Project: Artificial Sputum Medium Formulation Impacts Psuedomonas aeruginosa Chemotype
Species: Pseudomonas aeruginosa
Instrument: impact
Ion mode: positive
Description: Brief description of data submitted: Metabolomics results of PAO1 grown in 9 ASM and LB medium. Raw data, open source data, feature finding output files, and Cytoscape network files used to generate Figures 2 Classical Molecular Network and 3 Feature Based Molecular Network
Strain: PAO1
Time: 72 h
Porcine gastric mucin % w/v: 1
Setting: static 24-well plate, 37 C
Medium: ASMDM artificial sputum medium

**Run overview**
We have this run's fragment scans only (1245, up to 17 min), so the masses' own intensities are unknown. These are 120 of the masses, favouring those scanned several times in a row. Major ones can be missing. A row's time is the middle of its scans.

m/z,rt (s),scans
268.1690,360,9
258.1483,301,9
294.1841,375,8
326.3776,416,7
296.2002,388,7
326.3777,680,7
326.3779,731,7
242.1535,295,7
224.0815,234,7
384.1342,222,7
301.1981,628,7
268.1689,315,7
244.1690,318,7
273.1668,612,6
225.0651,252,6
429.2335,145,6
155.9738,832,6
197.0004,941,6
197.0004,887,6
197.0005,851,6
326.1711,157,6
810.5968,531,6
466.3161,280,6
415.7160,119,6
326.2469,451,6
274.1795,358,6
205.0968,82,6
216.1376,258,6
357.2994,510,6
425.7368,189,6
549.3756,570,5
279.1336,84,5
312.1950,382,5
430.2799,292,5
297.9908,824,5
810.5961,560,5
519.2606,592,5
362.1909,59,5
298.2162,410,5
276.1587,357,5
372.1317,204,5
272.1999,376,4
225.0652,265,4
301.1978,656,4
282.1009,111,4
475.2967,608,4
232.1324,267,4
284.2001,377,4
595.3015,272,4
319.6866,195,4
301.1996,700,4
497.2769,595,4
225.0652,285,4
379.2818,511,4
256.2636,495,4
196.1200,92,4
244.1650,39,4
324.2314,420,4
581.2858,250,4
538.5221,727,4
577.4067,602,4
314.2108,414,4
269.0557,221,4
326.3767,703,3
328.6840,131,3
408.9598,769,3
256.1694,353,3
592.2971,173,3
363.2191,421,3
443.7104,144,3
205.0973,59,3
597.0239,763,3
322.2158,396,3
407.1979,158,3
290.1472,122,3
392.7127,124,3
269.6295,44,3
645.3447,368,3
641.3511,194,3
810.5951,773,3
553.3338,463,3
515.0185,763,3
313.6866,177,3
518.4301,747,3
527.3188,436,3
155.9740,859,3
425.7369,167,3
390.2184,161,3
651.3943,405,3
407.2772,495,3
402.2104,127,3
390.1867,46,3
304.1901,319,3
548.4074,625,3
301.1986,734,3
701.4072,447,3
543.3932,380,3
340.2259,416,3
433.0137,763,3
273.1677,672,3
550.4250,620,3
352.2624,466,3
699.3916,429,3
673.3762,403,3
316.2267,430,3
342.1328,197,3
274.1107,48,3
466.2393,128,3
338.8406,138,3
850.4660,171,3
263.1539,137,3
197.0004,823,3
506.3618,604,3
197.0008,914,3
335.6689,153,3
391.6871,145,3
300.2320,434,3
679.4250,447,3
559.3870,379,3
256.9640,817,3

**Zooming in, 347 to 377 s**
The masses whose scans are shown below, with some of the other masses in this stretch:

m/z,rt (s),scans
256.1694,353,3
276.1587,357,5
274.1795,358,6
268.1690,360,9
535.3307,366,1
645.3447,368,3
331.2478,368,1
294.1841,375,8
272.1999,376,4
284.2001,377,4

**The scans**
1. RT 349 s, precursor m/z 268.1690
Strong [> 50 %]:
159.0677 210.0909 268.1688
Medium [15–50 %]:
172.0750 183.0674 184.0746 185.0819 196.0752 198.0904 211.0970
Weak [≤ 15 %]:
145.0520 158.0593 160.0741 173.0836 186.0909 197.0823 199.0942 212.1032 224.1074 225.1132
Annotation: Formula C18H21NO ([M+H]+), rings plus double bonds: 9. No structure assigned.
Peaks:
  268.1688: precursor
  224.1074: C15H14NO+ (C3H8 lost)
  210.0909: C14H12NO+ (C4H10 lost)
  198.0904: C13H12NO+ (C5H10 lost)
  197.0823: C13H11NO+•
  196.0752: C13H10NO+ (C5H12 lost)
  186.0909: C12H12NO+ (C6H10 lost)
  185.0819: C12H11NO+•
  183.0674: C12H9NO+•
  172.0750: C11H10NO+ (C7H12 lost)
  160.0741: C10H10NO+
  159.0677: C10H9NO+•
  158.0593: C10H8NO+
  145.0520: C9H7NO+•

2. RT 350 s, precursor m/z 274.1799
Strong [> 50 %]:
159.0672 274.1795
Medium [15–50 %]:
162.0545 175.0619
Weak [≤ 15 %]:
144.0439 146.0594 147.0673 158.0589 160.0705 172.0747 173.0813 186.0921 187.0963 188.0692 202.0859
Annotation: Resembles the [M+H]+ spectrum of 2-Nonylquinolin-4(1h)-One (CCCCCCCCCc1cc(=O)c2ccccc2[nH]1, m/z 272.2009); the precursor differs by +O -CH2. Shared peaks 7, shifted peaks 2. That gives C17H23NO2 ([M+H]+). The formula is firmer than the structure.
Peaks:
  274.1795: precursor
  188.0692: C11H10NO2+ (C6H14 lost)
  175.0619: C10H9NO2+•
  172.0747: C11H10NO+
  162.0545: C9H8NO2+
  159.0672: C10H9NO+•
  158.0589: C10H8NO+
  146.0594: C9H8NO+

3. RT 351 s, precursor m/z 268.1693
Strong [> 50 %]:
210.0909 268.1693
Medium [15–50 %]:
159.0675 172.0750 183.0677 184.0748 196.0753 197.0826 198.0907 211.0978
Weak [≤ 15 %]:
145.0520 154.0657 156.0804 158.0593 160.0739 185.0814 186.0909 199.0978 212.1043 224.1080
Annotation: Level 4: C18H21NO | [M+H]+.
Peaks:
  268.1693: precursor
  211.0978: C14H13NO+•
  210.0909: C14H12NO+ (C4H10 lost)
  198.0907: C13H12NO+ (C5H10 lost)
  197.0826: C13H11NO+•
  196.0753: C13H10NO+ (C5H12 lost)
  186.0909: C12H12NO+ (C6H10 lost)
  185.0814: C12H11NO+•
  184.0748: C12H10NO+ (C6H12 lost)
  183.0677: C12H9NO+•
  172.0750: C11H10NO+ (C7H12 lost)
  160.0739: C10H10NO+
  159.0675: C10H9NO+•
  158.0593: C10H8NO+
  156.0804: C11H10N+
  145.0520: C9H7NO+•

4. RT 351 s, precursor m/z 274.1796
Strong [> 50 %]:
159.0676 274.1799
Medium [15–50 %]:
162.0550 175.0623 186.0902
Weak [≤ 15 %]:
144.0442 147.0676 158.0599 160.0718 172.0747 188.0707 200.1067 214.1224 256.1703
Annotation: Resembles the [M+H]+ spectrum of a known compound (CCCCCC=CCc1c(C)c(O)c2ccccc2[n+]1[O-], m/z 286.1802); the precursor differs by -C. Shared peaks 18, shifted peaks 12. That gives C17H23NO2 ([M+H]+). The formula is firmer than the structure.
Peaks:
  274.1799: precursor
  214.1224: C14H16NO+ (C3H8O lost)
  200.1067: C13H14NO+ (C4H10O lost)
  188.0707: C11H10NO2+ (C6H14 lost)
  186.0902: C12H12NO+ (C5H12O lost)
  175.0623: C10H9NO2+•
  172.0747: C11H10NO+
  162.0550: C9H8NO2+
  159.0676: C10H9NO+•
  158.0599: C10H8NO+
  144.0442: C9H6NO+

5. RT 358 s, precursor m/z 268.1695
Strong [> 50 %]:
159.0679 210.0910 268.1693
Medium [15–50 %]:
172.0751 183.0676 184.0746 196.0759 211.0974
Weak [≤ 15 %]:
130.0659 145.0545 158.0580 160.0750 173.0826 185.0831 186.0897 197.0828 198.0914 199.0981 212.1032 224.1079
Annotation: Formula only (level 4): C18H21NO, [M+H]+.
Peaks:
  268.1693: precursor
  210.0910: C14H12NO+ (C4H10 lost)
  198.0914: C13H12NO+ (C5H10 lost)
  197.0828: C13H11NO+•
  196.0759: C13H10NO+ (C5H12 lost)
  186.0897: C12H12NO+ (C6H10 lost)
  185.0831: C12H11NO+•
  184.0746: C12H10NO+ (C6H12 lost)
  183.0676: C12H9NO+•
  172.0751: C11H10NO+ (C7H12 lost)
  160.0750: C10H10NO+
  159.0679: C10H9NO+•

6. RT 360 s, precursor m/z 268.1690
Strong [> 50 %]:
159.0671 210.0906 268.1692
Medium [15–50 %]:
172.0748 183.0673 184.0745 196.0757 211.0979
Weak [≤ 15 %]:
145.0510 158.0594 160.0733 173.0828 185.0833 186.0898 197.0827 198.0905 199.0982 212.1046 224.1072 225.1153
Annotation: Formula only (level 4): C18H21NO, [M+H]+.
Peaks:
  268.1692: precursor
  224.1072: C15H14NO+ (C3H8 lost)
  212.1046: C14H14NO+ (C4H8 lost)
  211.0979: C14H13NO+•
  210.0906: C14H12NO+ (C4H10 lost)
  198.0905: C13H12NO+ (C5H10 lost)
  197.0827: C13H11NO+•
  196.0757: C13H10NO+ (C5H12 lost)
  186.0898: C12H12NO+ (C6H10 lost)
  185.0833: C12H11NO+•
  183.0673: C12H9NO+•
  172.0748: C11H10NO+ (C7H12 lost)
  159.0671: C10H9NO+•
  158.0594: C10H8NO+

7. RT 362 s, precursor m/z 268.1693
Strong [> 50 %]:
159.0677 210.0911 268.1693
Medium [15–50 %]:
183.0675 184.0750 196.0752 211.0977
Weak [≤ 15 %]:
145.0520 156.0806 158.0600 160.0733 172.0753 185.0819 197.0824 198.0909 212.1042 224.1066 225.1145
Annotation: Level 4: C18H22NO+.
Peaks:
  268.1693: precursor
  224.1066: C15H14NO+ (C3H8 lost)
  211.0977: C14H13NO+•
  210.0911: C14H12NO+ (C4H10 lost)
  198.0909: C13H12NO+ (C5H10 lost)
  197.0824: C13H11NO+•
  196.0752: C13H10NO+ (C5H12 lost)
  185.0819: C12H11NO+•
  184.0750: C12H10NO+ (C6H12 lost)
  183.0675: C12H9NO+•
  172.0753: C11H10NO+ (C7H12 lost)
  159.0677: C10H9NO+•
  158.0600: C10H8NO+
  156.0806: C11H10N+
  145.0520: C9H7NO+•

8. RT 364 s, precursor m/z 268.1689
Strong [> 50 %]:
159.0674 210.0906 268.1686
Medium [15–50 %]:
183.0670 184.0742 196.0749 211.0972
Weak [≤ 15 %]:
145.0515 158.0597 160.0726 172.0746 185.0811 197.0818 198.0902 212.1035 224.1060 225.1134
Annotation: The ion is best explained as C18H22NO+.
Peaks:
  268.1686: precursor
  224.1060: C15H14NO+ (C3H8 lost)
  211.0972: C14H13NO+•
  210.0906: C14H12NO+ (C4H10 lost)
  198.0902: C13H12NO+ (C5H10 lost)
  197.0818: C13H11NO+•
  196.0749: C13H10NO+ (C5H12 lost)
  183.0670: C12H9NO+•
  172.0746: C11H10NO+ (C7H12 lost)
  159.0674: C10H9NO+•
  158.0597: C10H8NO+
  145.0515: C9H7NO+•

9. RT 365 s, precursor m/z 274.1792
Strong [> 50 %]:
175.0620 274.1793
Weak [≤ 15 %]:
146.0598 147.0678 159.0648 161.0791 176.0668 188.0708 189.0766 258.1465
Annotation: Ion C17H24NO2+, likely [M+H]+ of C17H23NO2; structure open. (p = 0.95).
Peaks:
  274.1793: precursor
  258.1465: C16H20NO2+ (CH4 lost)
  188.0708: C11H10NO2+ (C6H14 lost)
  175.0620: C10H9NO2+•
  147.0678: C9H9NO+•
  146.0598: C9H8NO+
Ranked candidates for C17H23NO2 [M+H]+:
  3-hydroxy-2-octyl-1H-quinolin-4-one, CCCCCCCCc1nc2ccccc2c(O)c1O (in silico), p=0.10
  CCCCCCCc1[nH]c2ccccc2c(=O)c1OC (in silico), p=0.03
  not listed, p=0.87

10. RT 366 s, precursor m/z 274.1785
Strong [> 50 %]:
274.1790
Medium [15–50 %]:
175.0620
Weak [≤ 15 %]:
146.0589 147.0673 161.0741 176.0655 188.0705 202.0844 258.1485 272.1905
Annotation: Ion C17H24NO2+, likely [M+H]+ of C17H23NO2; structure open. (p = 0.96).
Peaks:
  274.1790: precursor
  258.1485: C16H20NO2+ (CH4 lost)
  202.0844: C12H12NO2+ (C5H12 lost)
  188.0705: C11H10NO2+ (C6H14 lost)
  175.0620: C10H9NO2+•
  147.0673: C9H9NO+•
  146.0589: C9H8NO+
Ranked candidates for C17H23NO2 [M+H]+:
  3-hydroxy-2-octyl-1H-quinolin-4-one, CCCCCCCCc1nc2ccccc2c(O)c1O (in silico), p=0.10
  CCCCCCCc1[nH]c2ccccc2c(=O)c1OC (in silico), p=0.03
  not listed, p=0.87

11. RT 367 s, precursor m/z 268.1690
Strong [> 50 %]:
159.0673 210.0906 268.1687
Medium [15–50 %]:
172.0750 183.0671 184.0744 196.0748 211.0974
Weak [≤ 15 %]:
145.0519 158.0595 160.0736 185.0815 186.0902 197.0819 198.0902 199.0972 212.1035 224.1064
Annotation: The ion is C18H22NO+. (p = 0.99).
Peaks:
  268.1687: precursor
  224.1064: C15H14NO+ (C3H8 lost)
  211.0974: C14H13NO+•
  210.0906: C14H12NO+ (C4H10 lost)
  198.0902: C13H12NO+ (C5H10 lost)
  196.0748: C13H10NO+ (C5H12 lost)
  186.0902: C12H12NO+ (C6H10 lost)
  183.0671: C12H9NO+•
  172.0750: C11H10NO+ (C7H12 lost)
  159.0673: C10H9NO+•
  158.0595: C10H8NO+

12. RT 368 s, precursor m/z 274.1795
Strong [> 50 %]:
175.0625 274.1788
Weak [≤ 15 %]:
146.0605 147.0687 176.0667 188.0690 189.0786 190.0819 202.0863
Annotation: Ion C17H24NO2+, likely [M+H]+ of C17H23NO2; structure open. (p = 0.96).
Peaks:
  274.1788: precursor
  202.0863: C12H12NO2+ (C5H12 lost)
  188.0690: C11H10NO2+ (C6H14 lost)
  175.0625: C10H9NO2+•
  146.0605: C9H8NO+
Ranked candidates for C17H23NO2 [M+H]+:
  3-hydroxy-2-octyl-1H-quinolin-4-one, CCCCCCCCc1nc2ccccc2c(O)c1O (in silico), p=0.10
  CCCCCCCc1[nH]c2ccccc2c(=O)c1OC (in silico), p=0.03
  not listed, p=0.87

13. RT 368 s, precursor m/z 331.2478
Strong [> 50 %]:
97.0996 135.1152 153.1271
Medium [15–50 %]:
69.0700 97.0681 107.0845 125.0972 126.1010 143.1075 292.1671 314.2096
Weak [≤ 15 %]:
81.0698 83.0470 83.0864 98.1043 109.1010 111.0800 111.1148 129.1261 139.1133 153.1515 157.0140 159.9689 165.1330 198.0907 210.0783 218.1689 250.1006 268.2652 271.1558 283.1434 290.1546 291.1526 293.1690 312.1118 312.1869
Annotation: Ion formula probably C18H35O5+. A better scan would help confirm this.

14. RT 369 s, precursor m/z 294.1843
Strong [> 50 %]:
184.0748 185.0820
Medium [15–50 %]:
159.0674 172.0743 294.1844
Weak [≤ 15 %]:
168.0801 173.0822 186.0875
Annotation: Formula only (level 4): C20H23NO, [M+H]+.
Peaks:
  294.1844: precursor
  185.0820: C12H11NO+•
  184.0748: C12H10NO+
  172.0743: C11H10NO+
  168.0801: C12H10N+
  159.0674: C10H9NO+•

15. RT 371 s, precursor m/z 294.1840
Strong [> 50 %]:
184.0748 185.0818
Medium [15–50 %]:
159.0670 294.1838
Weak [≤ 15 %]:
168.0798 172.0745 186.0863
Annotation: Best formula C20H23NO as [M+H]+; not identified further.
Peaks:
  294.1838: precursor
  185.0818: C12H11NO+•
  184.0748: C12H10NO+
  172.0745: C11H10NO+
  168.0798: C12H10N+
  159.0670: C10H9NO+•

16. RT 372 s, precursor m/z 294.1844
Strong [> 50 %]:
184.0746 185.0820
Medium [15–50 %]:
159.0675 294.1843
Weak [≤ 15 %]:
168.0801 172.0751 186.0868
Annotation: Formula only (level 4): C20H23NO, [M+H]+.
Peaks:
  294.1843: precursor
  185.0820: C12H11NO+•
  184.0746: C12H10NO+
  172.0751: C11H10NO+
  168.0801: C12H10N+
  159.0675: C10H9NO+•

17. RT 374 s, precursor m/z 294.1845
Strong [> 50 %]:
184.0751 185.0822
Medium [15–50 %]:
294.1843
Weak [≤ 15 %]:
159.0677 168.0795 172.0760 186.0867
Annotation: Ion C20H24NO+; neutral C20H23NO, RDBE 10; structure open.
Peaks:
  294.1843: precursor
  185.0822: C12H11NO+•
  184.0751: C12H10NO+
  172.0760: C11H10NO+
  168.0795: C12H10N+

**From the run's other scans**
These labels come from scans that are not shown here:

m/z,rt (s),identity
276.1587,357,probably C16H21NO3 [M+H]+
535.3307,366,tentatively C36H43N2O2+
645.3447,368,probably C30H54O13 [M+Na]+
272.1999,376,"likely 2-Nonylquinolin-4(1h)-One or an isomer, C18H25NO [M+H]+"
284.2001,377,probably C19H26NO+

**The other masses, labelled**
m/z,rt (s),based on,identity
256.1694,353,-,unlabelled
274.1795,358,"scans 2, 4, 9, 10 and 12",probably C17H23NO2 [M+H]+
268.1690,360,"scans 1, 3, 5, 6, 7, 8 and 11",probably C18H21NO [M+H]+
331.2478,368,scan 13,tentatively C18H35O5+
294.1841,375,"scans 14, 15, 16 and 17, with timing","probably C20H23NO [M+H]+, though it may just be [M+Na]+ of the molecule that gives 272.1999 (likely 2-Nonylquinolin-4(1h)-One or an isomer)"